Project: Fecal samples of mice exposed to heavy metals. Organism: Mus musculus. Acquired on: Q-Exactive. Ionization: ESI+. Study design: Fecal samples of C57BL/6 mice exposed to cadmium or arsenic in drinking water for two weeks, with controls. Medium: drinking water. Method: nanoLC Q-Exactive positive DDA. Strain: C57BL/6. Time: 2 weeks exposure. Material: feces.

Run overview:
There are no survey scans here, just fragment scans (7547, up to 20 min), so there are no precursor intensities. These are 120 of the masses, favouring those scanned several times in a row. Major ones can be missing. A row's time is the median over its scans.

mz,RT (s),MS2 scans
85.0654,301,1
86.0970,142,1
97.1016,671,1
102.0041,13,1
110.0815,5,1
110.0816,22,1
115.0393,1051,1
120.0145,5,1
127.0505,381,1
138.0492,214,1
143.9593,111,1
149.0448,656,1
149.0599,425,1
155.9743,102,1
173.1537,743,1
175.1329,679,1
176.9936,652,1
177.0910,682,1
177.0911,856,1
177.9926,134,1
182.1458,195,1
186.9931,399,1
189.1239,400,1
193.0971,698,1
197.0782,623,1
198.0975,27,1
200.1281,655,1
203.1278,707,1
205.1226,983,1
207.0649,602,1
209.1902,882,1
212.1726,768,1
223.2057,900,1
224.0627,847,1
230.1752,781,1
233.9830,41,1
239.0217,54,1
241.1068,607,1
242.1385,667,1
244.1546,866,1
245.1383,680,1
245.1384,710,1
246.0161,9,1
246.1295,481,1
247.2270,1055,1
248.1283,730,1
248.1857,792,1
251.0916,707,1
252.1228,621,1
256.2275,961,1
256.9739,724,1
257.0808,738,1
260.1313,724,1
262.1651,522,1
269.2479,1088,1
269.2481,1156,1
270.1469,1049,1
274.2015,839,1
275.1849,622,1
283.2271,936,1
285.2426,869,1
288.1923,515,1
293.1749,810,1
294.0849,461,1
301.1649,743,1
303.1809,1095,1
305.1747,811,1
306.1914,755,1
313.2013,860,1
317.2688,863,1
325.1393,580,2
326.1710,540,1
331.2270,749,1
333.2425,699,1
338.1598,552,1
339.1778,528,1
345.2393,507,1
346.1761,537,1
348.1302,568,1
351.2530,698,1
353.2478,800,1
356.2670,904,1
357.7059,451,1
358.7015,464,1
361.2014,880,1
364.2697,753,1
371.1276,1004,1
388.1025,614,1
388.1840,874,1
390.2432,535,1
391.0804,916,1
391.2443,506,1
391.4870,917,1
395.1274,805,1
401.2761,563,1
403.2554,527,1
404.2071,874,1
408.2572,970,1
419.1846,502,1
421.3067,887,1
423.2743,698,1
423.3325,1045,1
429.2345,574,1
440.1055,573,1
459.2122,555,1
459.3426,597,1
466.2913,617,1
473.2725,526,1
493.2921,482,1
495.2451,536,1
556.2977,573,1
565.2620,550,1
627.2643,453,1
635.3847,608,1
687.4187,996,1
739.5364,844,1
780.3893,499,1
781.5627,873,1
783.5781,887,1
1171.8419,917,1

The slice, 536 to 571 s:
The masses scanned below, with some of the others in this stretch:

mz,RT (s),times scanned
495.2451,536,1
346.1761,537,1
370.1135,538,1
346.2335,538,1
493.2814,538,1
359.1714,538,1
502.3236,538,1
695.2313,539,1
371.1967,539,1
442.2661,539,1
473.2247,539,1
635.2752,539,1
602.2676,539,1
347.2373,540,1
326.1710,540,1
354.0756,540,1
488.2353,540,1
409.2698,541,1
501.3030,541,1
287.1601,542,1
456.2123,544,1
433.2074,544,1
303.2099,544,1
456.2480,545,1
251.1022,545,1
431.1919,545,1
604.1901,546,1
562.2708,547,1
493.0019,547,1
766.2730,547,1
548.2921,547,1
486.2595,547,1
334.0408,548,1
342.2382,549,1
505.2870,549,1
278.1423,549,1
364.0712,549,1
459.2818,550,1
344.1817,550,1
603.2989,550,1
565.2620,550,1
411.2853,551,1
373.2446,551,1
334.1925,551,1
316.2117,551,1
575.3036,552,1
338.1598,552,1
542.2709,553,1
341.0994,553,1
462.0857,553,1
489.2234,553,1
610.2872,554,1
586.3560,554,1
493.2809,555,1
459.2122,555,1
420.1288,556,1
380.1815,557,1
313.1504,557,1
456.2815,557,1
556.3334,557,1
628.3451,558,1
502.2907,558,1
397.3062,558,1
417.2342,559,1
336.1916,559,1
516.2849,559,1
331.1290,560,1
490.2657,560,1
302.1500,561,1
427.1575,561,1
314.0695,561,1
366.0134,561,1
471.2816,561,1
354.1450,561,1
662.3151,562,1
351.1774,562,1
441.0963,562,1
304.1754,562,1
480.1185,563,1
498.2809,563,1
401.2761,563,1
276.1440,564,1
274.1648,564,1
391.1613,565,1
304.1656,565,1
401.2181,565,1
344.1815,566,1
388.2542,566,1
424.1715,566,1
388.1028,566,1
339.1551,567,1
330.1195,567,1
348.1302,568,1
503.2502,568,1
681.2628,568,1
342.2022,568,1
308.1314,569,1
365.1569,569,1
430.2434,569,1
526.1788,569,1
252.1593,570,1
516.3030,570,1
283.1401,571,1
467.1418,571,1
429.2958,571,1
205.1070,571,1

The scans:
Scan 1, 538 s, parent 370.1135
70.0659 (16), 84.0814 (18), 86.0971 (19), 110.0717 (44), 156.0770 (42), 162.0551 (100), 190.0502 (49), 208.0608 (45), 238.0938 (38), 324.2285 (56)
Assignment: Ion formula probably C16H20NO9+.
Annotated peaks:
  70.0659: C4H8N+
  84.0814: C5H10N+
  86.0971: C5H12N+
  162.0551: C9H8NO2+
  190.0502: C10H8NO3+
  208.0608: C10H10NO4+
  238.0938: C8H16NO7+

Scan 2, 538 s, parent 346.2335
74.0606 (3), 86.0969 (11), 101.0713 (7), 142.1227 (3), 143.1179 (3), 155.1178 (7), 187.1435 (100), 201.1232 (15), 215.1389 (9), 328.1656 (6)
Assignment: C16H32N3O5+; most likely C16H31N3O5 as [M+H]+. No structure assigned.

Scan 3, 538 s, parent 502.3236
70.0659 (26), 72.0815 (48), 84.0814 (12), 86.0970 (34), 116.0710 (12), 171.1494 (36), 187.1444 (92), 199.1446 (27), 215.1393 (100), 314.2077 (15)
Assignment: C23H44N5O7+; most likely C23H43N5O7 as [M+H]+. No structure assigned.
Annotated peaks:
  70.0659: C4H8N+
  72.0815: C4H10N+
  84.0814: C5H10N+
  86.0970: C5H12N+
  116.0710: C5H10NO2+
  171.1494: C9H19N2O+
  187.1444: C9H19N2O2+
  199.1446: C10H19N2O2+
  215.1393: C10H19N2O3+
  314.2077: C15H28N3O4+

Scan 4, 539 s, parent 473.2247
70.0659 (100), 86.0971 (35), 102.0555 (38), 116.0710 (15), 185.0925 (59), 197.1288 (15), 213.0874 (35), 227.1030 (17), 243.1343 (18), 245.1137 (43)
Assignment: C20H33N4O9+; most likely C20H32N4O9 as [M+H]+. No structure assigned.
Annotated peaks:
  70.0659: C4H8N+
  86.0971: C5H12N+
  102.0555: C4H8NO2+
  116.0710: C5H10NO2+
  185.0925: C8H13N2O3+
  197.1288: C10H17N2O2+
  213.0874: C9H13N2O4+
  227.1030: C10H15N2O4+
  243.1343: C11H19N2O4+
  245.1137: C10H17N2O5+

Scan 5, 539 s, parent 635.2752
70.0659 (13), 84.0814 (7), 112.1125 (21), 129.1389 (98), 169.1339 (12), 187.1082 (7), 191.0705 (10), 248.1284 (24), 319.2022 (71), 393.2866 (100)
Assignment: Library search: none. No confident formula. By mass alone: 129.1389 C7H17N2+, 112.1125 C7H14N+, 84.0814 C5H10N+, 70.0659 C4H8N+.

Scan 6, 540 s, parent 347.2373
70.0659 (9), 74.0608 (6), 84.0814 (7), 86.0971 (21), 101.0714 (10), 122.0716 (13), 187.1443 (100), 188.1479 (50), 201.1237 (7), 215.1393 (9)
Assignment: C16H32N3O5+; most likely C16H31N3O5 as [M+H]+. No structure assigned. What was isolated is the M+1 isotope of that ion.

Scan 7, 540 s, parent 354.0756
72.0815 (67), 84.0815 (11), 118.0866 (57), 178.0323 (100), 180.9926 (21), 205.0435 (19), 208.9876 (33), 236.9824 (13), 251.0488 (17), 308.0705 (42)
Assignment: C14H16N3O6S+; most likely C14H15N3O6S as [M+H]+. No structure assigned. Class: Carboxylic acids and derivatives.
Annotated peaks:
  72.0815: C4H10N+
  84.0815: C5H10N+
  178.0323: C9H8NOS+
  180.9926: C3H5N2O5S+
  205.0435: C10H9N2OS+
  208.9876: C4H5N2O6S+
  251.0488: C11H11N2O3S+
  308.0705: C13H14N3O4S+ (loss of CH2O2)

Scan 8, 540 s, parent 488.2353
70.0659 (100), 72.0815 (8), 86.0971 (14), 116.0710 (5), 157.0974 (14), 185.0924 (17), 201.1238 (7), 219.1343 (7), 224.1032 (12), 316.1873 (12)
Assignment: C20H34N5O9+; most likely C20H33N5O9 as [M+H]+. No structure assigned.
Annotated peaks:
  70.0659: C4H8N+
  72.0815: C4H10N+
  86.0971: C5H12N+
  116.0710: C5H10NO2+
  157.0974: C7H13N2O2+
  185.0924: C8H13N2O3+
  201.1238: C9H17N2O3+
  219.1343: C9H19N2O4+
  224.1032: C10H14N3O3+
  316.1873: C14H26N3O5+

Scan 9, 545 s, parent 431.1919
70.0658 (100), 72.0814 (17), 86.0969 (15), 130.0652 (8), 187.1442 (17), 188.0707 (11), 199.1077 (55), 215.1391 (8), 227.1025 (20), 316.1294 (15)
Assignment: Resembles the [M+H]+ spectrum of Neogen (CCC(C)C(N)C(=O)NC(CCC(=O)O)C(=O)NC(Cc1c[nH]c2ccccc12)C(=O)O, m/z 447.2238); the precursor differs by -CH4. That gives C21H26N4O6 ([M+H]+). The formula is firmer than the structure.
Annotated peaks:
  70.0658: C4H8N+
  86.0969: C5H12N+
  130.0652: C9H8N+
  188.0707: C11H10NO2+
  199.1077: C9H15N2O3+
  215.1391: C10H19N2O3+
  227.1025: C10H15N2O4+
  316.1294: C16H18N3O4+

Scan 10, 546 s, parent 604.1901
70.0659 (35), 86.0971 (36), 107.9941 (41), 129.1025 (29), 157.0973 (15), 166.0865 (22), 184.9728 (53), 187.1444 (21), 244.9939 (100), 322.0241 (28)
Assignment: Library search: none. No confident formula. By mass alone: 86.0971 C5H12N+, 70.0659 C4H8N+.

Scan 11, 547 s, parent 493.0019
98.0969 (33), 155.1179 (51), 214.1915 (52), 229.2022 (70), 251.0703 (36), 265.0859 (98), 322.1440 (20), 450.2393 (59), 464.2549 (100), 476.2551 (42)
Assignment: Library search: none. No confident formula. By mass alone: 98.0969 C6H12N+.

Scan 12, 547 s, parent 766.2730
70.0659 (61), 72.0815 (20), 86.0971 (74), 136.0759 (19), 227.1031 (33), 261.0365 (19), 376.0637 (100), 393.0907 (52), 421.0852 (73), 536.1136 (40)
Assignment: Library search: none. No confident formula. By mass alone: 86.0971 C5H12N+, 72.0815 C4H10N+, 70.0659 C4H8N+.

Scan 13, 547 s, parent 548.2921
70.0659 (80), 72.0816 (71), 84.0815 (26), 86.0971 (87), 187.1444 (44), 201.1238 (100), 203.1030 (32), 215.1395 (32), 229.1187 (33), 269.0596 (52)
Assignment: C23H42N5O10+; most likely C23H41N5O10 as [M+H]+. No structure assigned.
Annotated peaks:
  70.0659: C4H8N+
  72.0816: C4H10N+
  84.0815: C5H10N+
  86.0971: C5H12N+
  187.1444: C9H19N2O2+
  201.1238: C9H17N2O3+
  203.1030: C8H15N2O4+
  215.1395: C10H19N2O3+
  229.1187: C10H17N2O4+

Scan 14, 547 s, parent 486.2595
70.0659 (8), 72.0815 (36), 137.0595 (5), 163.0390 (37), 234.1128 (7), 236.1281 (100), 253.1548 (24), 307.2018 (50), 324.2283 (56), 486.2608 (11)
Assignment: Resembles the [M+H]+ spectrum of Di-caffeoyl-spermidine (O=C(C=Cc1ccc(O)c(O)c1)NCCCCNCCCNC(=O)C=Cc1ccc(O)c(O)c1, m/z 470.2286); the precursor differs by +CH4. So [M+H]+ of C26H35N3O6. The formula is firmer than the structure.
Annotated peaks:
  163.0390: C9H7O3+
  234.1128: C13H16NO3+
  236.1281: C13H18NO3+
  307.2018: C17H27N2O3+
  324.2283: C17H30N3O3+
  486.2608: precursor

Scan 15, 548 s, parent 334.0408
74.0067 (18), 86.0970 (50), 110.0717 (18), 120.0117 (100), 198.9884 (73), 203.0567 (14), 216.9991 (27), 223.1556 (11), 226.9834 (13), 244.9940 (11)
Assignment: C12H16NO6S2+; most likely C12H15NO6S2 as [M+H]+. No structure assigned. Class: Carboxylic acids and derivatives.
Annotated peaks:
  74.0067: C2H4NS+
  86.0970: C5H12N+
  120.0117: C3H6NO2S+
  198.9884: C8H7O2S2+
  216.9991: C8H9O3S2+
  226.9834: C9H7O3S2+
  244.9940: C9H9O4S2+ (loss of C3H7NO2)
Ranked candidates for C12H15NO6S2 [M+H]+:
  NC(CSSC(Cc1ccc(O)c(O)c1)C(=O)O)C(=O)O (in silico): 0.19
  none of these: 0.81

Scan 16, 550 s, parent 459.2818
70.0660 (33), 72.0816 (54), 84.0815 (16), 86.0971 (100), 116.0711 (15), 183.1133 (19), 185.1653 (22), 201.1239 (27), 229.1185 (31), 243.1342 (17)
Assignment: C21H39N4O7+; most likely C21H38N4O7 as [M+H]+. No structure assigned. Class: Polypeptides.
Annotated peaks:
  70.0660: C4H8N+
  72.0816: C4H10N+
  84.0815: C5H10N+
  86.0971: C5H12N+
  116.0711: C5H10NO2+
  183.1133: C9H15N2O2+
  185.1653: C10H21N2O+
  201.1239: C9H17N2O3+
  229.1185: C10H17N2O4+
  243.1342: C11H19N2O4+
Ranked candidates for C21H38N4O7 [M+H]+:
  CC(C)CC(NC(=O)C(NC(=O)C(N)CCC(=O)O)C(C)C)C(=O)NC(C(=O)O)C(C)C (in silico): 0.16
  none of these: 0.84

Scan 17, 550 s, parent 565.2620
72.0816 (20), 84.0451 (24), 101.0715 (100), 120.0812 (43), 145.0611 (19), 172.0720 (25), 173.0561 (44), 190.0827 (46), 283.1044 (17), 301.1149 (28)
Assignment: Ion formula C25H37N6O9+; adduct and structure open. Class: Polypeptides.
Annotated peaks:
  72.0816: C4H10N+
  84.0451: C4H6NO+
  101.0715: C4H9N2O+
  120.0812: C8H10N+
  145.0611: C5H9N2O3+
  172.0720: C6H10N3O3+
  173.0561: C6H9N2O4+
  190.0827: C6H12N3O4+
  301.1149: C11H17N4O6+

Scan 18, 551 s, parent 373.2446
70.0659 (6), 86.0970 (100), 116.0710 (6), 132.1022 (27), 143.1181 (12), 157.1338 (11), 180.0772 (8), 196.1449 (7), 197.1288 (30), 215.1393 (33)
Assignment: C17H33N4O5+; most likely C17H32N4O5 as [M+H]+. No structure assigned. Class: Polypeptides.
Annotated peaks:
  70.0659: C4H8N+
  86.0970: C5H12N+
  116.0710: C5H10NO2+
  132.1022: C6H14NO2+
  143.1181: C7H15N2O+
  157.1338: C8H17N2O+
  180.0772: C8H10N3O2+
  196.1449: C10H18N3O+
  197.1288: C10H17N2O2+
  215.1393: C10H19N2O3+

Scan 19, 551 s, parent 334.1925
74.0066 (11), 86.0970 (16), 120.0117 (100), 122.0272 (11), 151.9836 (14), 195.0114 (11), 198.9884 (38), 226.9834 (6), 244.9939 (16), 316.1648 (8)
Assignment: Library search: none. No confident formula. By mass alone: 86.0970 C5H12N+.

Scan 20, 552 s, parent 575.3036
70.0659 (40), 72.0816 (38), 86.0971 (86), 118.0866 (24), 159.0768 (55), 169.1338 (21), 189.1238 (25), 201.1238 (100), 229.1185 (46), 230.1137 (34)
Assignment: C24H43N6O10+; most likely C24H42N6O10 as [M+H]+. No structure assigned.
Annotated peaks:
  70.0659: C4H8N+
  72.0816: C4H10N+
  86.0971: C5H12N+
  118.0866: C5H12NO2+
  159.0768: C6H11N2O3+
  169.1338: C9H17N2O+
  189.1238: C8H17N2O3+
  201.1238: C9H17N2O3+
  229.1185: C10H17N2O4+
  230.1137: C9H16N3O4+

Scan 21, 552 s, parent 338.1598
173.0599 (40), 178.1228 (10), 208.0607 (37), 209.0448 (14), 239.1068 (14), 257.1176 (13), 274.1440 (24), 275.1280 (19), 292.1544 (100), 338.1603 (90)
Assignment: C17H24NO6+; most likely C17H23NO6 as [M+H]+. No structure assigned.
Annotated peaks:
  173.0599: C11H9O2+
  178.1228: C11H16NO+
  208.0607: C10H10NO4+
  209.0448: C10H9O5+
  239.1068: C16H15O2+
  257.1176: C16H17O3+
  274.1440: C16H20NO3+ (loss of CH2O2 + H2O)
  275.1280: C16H19O4+ (loss of CH5NO2)
  292.1544: C16H22NO4+ (loss of CH2O2)
  338.1603: precursor

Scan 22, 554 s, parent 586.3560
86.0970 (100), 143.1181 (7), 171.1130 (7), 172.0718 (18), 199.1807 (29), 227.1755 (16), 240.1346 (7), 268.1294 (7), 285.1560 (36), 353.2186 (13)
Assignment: C26H48N7O8+; most likely C26H47N7O8 as [M+H]+. No structure assigned.
Annotated peaks:
  86.0970: C5H12N+
  143.1181: C7H15N2O+
  171.1130: C8H15N2O2+
  172.0718: C6H10N3O3+
  199.1807: C11H23N2O+
  227.1755: C12H23N2O2+
  240.1346: C11H18N3O3+
  268.1294: C12H18N3O4+

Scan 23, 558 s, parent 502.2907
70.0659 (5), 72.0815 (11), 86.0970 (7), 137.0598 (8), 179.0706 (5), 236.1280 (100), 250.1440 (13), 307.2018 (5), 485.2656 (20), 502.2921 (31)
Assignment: C27H40N3O6+; most likely C27H39N3O6 as [M+H]+. No structure assigned. Class: Phenols.
Annotated peaks:
  70.0659: C4H8N+
  72.0815: C4H10N+
  86.0970: C5H12N+
  137.0598: C8H9O2+
  179.0706: C10H11O3+
  236.1280: C13H18NO3+
  250.1440: C14H20NO3+
  307.2018: C17H27N2O3+
  485.2656: C27H37N2O6+ (loss of NH3)
  502.2921: precursor
Ranked candidates for C27H39N3O6 [M+H]+:
  COc1cc(CCC(=O)NCCCCNCCCNC(=O)CCc2ccc(O)c(OC)c2)ccc1O (in silico): 0.16
  COc1ccc(CCC(=O)NCCCCNCCCNC(=O)CCc2ccc(OC)c(O)c2)cc1O (in silico): 0.03
  none of these: 0.81

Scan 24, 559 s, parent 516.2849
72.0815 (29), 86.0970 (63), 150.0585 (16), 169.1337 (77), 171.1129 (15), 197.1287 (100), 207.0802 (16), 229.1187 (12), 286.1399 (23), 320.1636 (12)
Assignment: C23H42N5O6S+; most likely C23H41N5O6S as [M+H]+. No structure assigned. Class: Polypeptides.
Annotated peaks:
  72.0815: C4H10N+
  86.0970: C5H12N+
  150.0585: C5H12NO2S+
  169.1337: C9H17N2O+
  171.1129: C8H15N2O2+
  197.1287: C10H17N2O2+
  207.0802: C7H15N2O3S+
  229.1187: C10H17N2O4+
  286.1399: C12H20N3O5+
Ranked candidates for C23H41N5O6S [M+H]+:
  CSCCC(NC(=O)CNC(=O)C(CC(C)C)NC(=O)C(NC(=O)C1CCCN1)C(C)C)C(=O)O (in silico): 0.07
  CCC(C)C(NC(=O)C(NC(=O)C1CCCN1)C(C)C)C(=O)NCC(=O)NC(CCSC)C(=O)O (in silico): 0.03
  none of these: 0.90

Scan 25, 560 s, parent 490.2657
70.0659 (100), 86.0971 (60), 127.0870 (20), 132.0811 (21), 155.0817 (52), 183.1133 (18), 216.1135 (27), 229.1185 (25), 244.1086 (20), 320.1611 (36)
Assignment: C24H36N5O6+; most likely C24H35N5O6 as [M+H]+. No structure assigned. Class: Polypeptides.
Annotated peaks:
  70.0659: C4H8N+
  86.0971: C5H12N+
  127.0870: C6H11N2O+
  132.0811: C9H10N+
  155.0817: C7H11N2O2+
  183.1133: C9H15N2O2+
  216.1135: C12H14N3O+
  229.1185: C10H17N2O4+
  244.1086: C13H14N3O2+
  320.1611: C16H22N3O4+

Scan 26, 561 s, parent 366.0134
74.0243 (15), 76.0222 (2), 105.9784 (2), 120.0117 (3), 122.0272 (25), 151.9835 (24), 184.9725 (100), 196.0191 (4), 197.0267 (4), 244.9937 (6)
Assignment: Formula only (level 4): ion C15H13ClN3O2S2+; adduct uncertain.
Annotated peaks:
  74.0243: C2H4NO2+
  122.0272: C3H8NO2S+
  151.9835: C3H6NO2S2+
  184.9725: C7H5O2S2+
  196.0191: C7H6N3O2S+
  244.9937: C12H6ClN2S+

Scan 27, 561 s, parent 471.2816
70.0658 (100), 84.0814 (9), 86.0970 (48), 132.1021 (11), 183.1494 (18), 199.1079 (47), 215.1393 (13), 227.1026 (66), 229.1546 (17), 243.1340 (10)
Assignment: C22H39N4O7+; most likely C22H38N4O7 as [M+H]+. No structure assigned.
Annotated peaks:
  70.0658: C4H8N+
  84.0814: C5H10N+
  86.0970: C5H12N+
  132.1021: C6H14NO2+
  183.1494: C10H19N2O+
  199.1079: C9H15N2O3+
  215.1393: C10H19N2O3+
  227.1026: C10H15N2O4+
  229.1546: C11H21N2O3+
  243.1340: C11H19N2O4+

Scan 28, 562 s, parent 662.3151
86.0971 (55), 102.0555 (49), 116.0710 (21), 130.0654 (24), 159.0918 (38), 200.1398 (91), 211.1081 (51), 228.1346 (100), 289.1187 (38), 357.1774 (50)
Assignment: C30H44N7O10+; most likely C30H43N7O10 as [M+H]+. No structure assigned.
Annotated peaks:
  86.0971: C5H12N+
  102.0555: C4H8NO2+
  116.0710: C5H10NO2+
  130.0654: C9H8N+
  159.0918: C10H11N2+
  200.1398: C9H18N3O2+
  211.1081: C10H15N2O3+
  228.1346: C10H18N3O3+
  289.1187: C15H17N2O4+
Ranked candidates for C30H43N7O10 [M+H]+:
  CC(C)CC(NC(=O)C(N)CC(N)=O)C(=O)NC(CCC(=O)O)C(=O)NC(Cc1c[nH]c2ccccc12)C(=O)NC(C(=O)O)C(C)O (in silico): 0.15
  none of these: 0.85

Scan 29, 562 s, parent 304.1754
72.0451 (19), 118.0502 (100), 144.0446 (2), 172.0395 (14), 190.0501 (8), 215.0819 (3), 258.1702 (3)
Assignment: Ion formula probably C14H26NO6+.
Annotated peaks:
  72.0451: C3H6NO+
  118.0502: C4H8NO3+

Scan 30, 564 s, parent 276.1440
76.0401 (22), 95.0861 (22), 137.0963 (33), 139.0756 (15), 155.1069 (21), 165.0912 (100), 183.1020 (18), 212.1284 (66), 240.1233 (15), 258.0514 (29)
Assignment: C12H22NO6+; most likely C12H21NO6 as [M+H]+. No structure assigned. Class: Carboxylic acids and derivatives.
Annotated peaks:
  76.0401: C2H6NO2+
  95.0861: C7H11+
  137.0963: C9H13O+
  139.0756: C8H11O2+
  155.1069: C9H15O2+
  165.0912: C10H13O2+
  183.1020: C10H15O3+ (loss of C2H7NO3)
  212.1284: C11H18NO3+ (loss of CH2O2 + H2O)
  240.1233: C12H18NO4+ (loss of 2 H2O)

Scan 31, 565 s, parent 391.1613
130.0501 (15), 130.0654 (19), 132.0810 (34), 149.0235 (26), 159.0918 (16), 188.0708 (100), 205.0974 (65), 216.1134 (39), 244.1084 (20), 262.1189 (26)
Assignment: C18H23N4O6+; most likely C18H22N4O6 as [M+H]+. No structure assigned.
Annotated peaks:
  130.0501: C5H8NO3+
  130.0654: C9H8N+
  132.0810: C9H10N+
  149.0235: C8H5O3+
  159.0918: C10H11N2+
  188.0708: C11H10NO2+
  205.0974: C11H13N2O2+
  216.1134: C12H14N3O+
  244.1084: C13H14N3O2+
  262.1189: C13H16N3O3+
Ranked candidates for C18H22N4O6 [M+H]+:
  NC(CCC(=O)NCC(=O)NC(Cc1c[nH]c2ccccc12)C(=O)O)C(=O)O (in silico): 0.09
  NC(CCC(=O)O)C(=O)NCC(=O)NC(Cc1c[nH]c2ccccc12)C(=O)O: 0.06
  NCC(=O)NC(Cc1c[nH]c2ccccc12)C(=O)NC(CCC(=O)O)C(=O)O: 0.04
  NCC(=O)NC(CCC(=O)O)C(=O)NC(Cc1c[nH]c2ccccc12)C(=O)O: 0.03
  none of these: 0.78

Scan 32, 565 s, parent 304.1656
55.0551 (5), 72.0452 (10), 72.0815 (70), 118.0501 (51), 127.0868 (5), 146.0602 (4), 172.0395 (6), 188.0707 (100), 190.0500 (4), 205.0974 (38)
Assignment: Level 3: C16H21N3O3 | [M+H]+ | Val-trp or isomer | CC(C)C(N)C(=O)NC(Cc1c[nH]c2ccccc12)C(=O)O.
Annotated peaks:
  55.0551: C4H7+
  72.0815: C4H10N+
  127.0868: C6H11N2O+
  146.0602: C9H8NO+
  188.0707: C11H10NO2+
  205.0974: C11H13N2O2+ (loss of C5H9NO)

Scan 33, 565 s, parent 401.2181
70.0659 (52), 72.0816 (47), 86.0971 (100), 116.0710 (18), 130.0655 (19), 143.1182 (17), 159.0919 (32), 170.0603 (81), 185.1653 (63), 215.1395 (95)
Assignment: C21H29N4O4+; most likely C21H28N4O4 as [M+H]+. No structure assigned.
Annotated peaks:
  70.0659: C4H8N+
  72.0816: C4H10N+
  86.0971: C5H12N+
  116.0710: C5H10NO2+
  130.0655: C9H8N+
  143.1182: C7H15N2O+
  159.0919: C10H11N2+
  170.0603: C11H8NO+
  185.1653: C10H21N2O+
  215.1395: C10H19N2O3+
Ranked candidates for C21H28N4O4 [M+H]+:
  CC(C)C(NC(=O)C1CCCN1C(=O)C(N)Cc1c[nH]c2ccccc12)C(=O)O: 0.43
  CC(C)C(NC(=O)C(N)Cc1c[nH]c2ccccc12)C(=O)N1CCCC1C(=O)O: 0.03
  none of these: 0.54

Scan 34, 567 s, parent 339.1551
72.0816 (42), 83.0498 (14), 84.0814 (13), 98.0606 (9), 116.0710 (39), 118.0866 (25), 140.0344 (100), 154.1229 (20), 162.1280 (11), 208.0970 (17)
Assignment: C16H23N2O6+; most likely C16H22N2O6 as [M+H]+. No structure assigned. Class: Carboxylic acids and derivatives.
Annotated peaks:
  72.0816: C4H10N+
  83.0498: C5H7O+
  84.0814: C5H10N+
  98.0606: C5H8NO+
  116.0710: C5H10NO2+
  118.0866: C5H12NO2+
  140.0344: C6H6NO3+
  154.1229: C9H16NO+
  162.1280: C11H16N+
  208.0970: C11H14NO3+

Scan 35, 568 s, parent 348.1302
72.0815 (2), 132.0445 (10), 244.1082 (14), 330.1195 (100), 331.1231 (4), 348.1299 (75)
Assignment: Comes out with scan 32, and the two masses fit one molecule, C16H21N3O3, as [M+H]+ there and [M+2Na-H]+ here. From this scan alone: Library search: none. No confident formula. Precursor loses H2O to 330.1195.

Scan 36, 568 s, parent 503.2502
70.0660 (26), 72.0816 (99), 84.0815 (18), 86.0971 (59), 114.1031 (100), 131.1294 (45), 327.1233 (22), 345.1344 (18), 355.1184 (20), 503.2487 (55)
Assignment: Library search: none. Tentative formulas, best first: C25H35N4O7+, score 0.51. If right, neutral C25H34N4O7, [M+H]+. If C25H35N4O7+: fragments: 355.1184 C20H19O6+, 345.1344 C19H21O6+, 327.1233 C19H19O5+, 131.1294 C5H15N4+, 114.1031 C5H12N3+, 86.0971 C5H12N+, 84.0815 C5H10N+, 72.0816 C4H10N+, 70.0660 C4H8N+.

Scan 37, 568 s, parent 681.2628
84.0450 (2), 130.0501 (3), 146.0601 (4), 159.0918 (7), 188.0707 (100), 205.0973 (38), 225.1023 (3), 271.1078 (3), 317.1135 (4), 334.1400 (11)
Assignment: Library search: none. Tentative formulas, best first: C39H41N2O7S+, score 0.16. By mass alone: 159.0918 C10H11N2+.

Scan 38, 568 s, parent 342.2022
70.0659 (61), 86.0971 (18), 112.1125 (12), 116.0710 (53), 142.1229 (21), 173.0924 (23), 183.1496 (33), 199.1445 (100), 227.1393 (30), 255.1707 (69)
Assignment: C16H28N3O5+; most likely C16H27N3O5 as [M+H]+. No structure assigned. A better scan would help confirm this.
Annotated peaks:
  70.0659: C4H8N+
  86.0971: C5H12N+
  112.1125: C7H14N+
  116.0710: C5H10NO2+
  142.1229: C8H16NO+
  173.0924: C7H13N2O3+
  183.1496: C10H19N2O+
  199.1445: C10H19N2O2+
  227.1393: C11H19N2O3+
  255.1707: C13H23N2O3+ (loss of C3H5NO2)

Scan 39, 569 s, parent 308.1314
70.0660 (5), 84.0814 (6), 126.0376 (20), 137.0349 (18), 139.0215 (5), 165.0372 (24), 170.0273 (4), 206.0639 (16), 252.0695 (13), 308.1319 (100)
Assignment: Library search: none. No confident formula. Precursor loses C4H8 to 252.0695. By mass alone: 84.0814 C5H10N+, 70.0660 C4H8N+.

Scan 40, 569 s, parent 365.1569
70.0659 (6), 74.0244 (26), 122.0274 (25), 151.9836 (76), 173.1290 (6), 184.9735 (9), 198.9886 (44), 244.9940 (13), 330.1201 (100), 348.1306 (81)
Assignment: Ion formula probably C15H21N6O5+. The call may need more than this one scan.
Annotated peaks:
  70.0659: C4H8N+
  74.0244: C2H4NO2+
  173.1290: C8H17N2O2+
  330.1201: C15H16N5O4+ (loss of H2O + NH3)
  348.1306: C15H18N5O5+ (loss of NH3)

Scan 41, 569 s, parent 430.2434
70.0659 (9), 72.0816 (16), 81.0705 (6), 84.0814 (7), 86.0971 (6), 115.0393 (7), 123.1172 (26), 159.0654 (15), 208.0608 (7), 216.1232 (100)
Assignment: Likely COC(=O)CCC(=O)OCCN1C(C)(C)CC(OC(=O)CCC(=O)OC)CC1(C)C (C21H35NO8, [M+H]+).
Annotated peaks:
  70.0659: C4H8N+
  72.0816: C4H10N+
  81.0705: C6H9+
  84.0814: C5H10N+ tetrahydropyridinium (piperidine type)
  86.0971: C5H12N+
  115.0393: C5H7O3+ (*C(=O)CCC(=O)OC)
  123.1172: C9H15+
  159.0654: C7H11O4+ (*CCOC(=O)CCC(=O)OC)
  208.0608: C10H10NO4+
  216.1232: C10H18NO4+
Ranked candidates for C21H35NO8 [M+H]+:
  COC(=O)CCC(=O)OCCN1C(C)(C)CC(OC(=O)CCC(=O)OC)CC1(C)C: 0.75
  none of these: 0.25

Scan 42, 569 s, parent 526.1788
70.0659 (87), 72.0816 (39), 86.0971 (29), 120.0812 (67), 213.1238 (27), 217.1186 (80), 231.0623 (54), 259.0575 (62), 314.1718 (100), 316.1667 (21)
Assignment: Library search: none. No confident formula. By mass alone: 120.0812 C8H10N+, 86.0971 C5H12N+, 72.0816 C4H10N+, 70.0659 C4H8N+.

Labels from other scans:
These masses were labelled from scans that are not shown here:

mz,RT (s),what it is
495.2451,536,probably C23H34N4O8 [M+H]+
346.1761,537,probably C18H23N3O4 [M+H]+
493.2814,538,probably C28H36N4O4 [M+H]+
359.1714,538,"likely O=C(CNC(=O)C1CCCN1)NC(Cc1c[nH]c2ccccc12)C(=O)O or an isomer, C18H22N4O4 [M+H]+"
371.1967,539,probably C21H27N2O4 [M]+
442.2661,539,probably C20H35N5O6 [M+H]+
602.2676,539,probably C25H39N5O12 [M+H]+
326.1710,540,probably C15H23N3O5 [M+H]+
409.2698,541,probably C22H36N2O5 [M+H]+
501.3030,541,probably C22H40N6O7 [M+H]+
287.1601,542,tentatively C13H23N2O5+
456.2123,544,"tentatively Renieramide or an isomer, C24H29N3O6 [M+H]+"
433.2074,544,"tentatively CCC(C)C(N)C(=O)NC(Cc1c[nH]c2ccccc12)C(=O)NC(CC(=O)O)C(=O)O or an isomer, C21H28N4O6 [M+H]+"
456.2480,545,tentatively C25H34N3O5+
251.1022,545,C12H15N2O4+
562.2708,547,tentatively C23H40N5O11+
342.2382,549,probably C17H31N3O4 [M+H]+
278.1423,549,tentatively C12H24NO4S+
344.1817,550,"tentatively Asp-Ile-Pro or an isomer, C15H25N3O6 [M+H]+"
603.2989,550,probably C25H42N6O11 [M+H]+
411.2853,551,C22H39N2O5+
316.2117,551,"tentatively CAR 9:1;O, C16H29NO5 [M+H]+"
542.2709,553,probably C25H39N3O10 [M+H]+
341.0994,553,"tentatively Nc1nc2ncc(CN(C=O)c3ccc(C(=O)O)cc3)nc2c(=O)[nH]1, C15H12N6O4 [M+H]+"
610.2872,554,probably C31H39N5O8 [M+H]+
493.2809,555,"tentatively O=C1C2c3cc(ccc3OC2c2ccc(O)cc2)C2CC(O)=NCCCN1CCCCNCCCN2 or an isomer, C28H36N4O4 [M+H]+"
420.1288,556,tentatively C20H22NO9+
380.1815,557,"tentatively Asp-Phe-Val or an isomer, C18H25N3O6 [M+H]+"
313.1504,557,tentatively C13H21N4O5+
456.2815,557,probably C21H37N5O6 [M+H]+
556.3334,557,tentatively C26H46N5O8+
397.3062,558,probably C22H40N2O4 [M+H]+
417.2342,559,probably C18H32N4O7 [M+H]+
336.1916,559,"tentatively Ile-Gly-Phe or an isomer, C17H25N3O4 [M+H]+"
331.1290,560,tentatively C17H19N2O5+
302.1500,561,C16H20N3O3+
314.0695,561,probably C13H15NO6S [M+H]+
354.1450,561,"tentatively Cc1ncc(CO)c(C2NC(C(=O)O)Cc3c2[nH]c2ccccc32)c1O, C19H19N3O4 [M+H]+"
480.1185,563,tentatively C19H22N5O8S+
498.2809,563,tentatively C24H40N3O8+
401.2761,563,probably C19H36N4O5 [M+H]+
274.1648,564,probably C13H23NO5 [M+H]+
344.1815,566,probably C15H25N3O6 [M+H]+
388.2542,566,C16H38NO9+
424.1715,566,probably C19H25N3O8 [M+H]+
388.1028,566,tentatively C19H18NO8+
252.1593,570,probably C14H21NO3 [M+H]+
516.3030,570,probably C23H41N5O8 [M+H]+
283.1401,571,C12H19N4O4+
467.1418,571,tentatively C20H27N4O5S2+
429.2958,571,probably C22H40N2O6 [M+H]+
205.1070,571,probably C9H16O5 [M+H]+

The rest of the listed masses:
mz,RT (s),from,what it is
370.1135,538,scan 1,tentatively C16H20NO9+
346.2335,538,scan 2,probably C16H31N3O5 [M+H]+
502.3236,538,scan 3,probably C23H43N5O7 [M+H]+
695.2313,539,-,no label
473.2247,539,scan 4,probably C20H32N4O9 [M+H]+
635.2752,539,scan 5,no label
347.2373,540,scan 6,perhaps an isotope peak of C16H32N3O5+
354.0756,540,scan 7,probably C14H15N3O6S [M+H]+
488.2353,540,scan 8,probably C20H33N5O9 [M+H]+
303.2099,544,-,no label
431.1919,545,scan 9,probably C21H26N4O6 [M+H]+
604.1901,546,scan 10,no label
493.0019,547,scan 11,no label
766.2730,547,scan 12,no label
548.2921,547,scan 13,probably C23H41N5O10 [M+H]+
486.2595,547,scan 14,probably C26H35N3O6 [M+H]+
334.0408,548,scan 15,probably C12H15NO6S2 [M+H]+
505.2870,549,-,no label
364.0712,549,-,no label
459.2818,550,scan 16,probably C21H38N4O7 [M+H]+
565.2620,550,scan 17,C25H37N6O9+
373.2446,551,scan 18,probably C17H32N4O5 [M+H]+
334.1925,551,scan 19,no label
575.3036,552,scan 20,probably C24H42N6O10 [M+H]+
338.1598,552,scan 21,probably C17H23NO6 [M+H]+
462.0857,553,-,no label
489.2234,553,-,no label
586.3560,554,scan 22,probably C26H47N7O8 [M+H]+
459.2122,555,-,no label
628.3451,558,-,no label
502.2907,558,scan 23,probably C27H39N3O6 [M+H]+
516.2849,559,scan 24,probably C23H41N5O6S [M+H]+
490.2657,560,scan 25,probably C24H35N5O6 [M+H]+
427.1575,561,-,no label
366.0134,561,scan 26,C15H13ClN3O2S2+
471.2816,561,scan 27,probably C22H38N4O7 [M+H]+
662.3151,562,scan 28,probably C30H43N7O10 [M+H]+
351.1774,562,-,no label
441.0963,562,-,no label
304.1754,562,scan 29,tentatively C14H26NO6+
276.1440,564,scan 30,probably C12H21NO6 [M+H]+
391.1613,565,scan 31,probably C18H22N4O6 [M+H]+
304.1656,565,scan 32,"tentatively Val-trp or an isomer, C16H21N3O3 [M+H]+"
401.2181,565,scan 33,probably C21H28N4O4 [M+H]+
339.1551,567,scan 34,probably C16H22N2O6 [M+H]+
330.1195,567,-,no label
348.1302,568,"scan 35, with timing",probably [M+2Na-H]+ of the molecule that gives 304.1656 (tentatively Val-trp or an isomer)
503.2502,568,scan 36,no label
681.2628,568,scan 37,no label
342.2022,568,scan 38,probably C16H27N3O5 [M+H]+
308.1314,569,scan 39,no label
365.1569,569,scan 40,tentatively C15H21N6O5+
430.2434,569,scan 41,"likely COC(=O)CCC(=O)OCCN1C(C)(C)CC(OC(=O)CCC(=O)OC)CC1(C)C, C21H35NO8 [M+H]+, usually a lab contaminant"
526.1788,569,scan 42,no label

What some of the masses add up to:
- At 565 s, 2 masses probably come from one molecule, tentatively Val-trp or an isomer (C16H21N3O3): 304.1656 [M+H]+ and 348.1302 [M+2Na-H]+.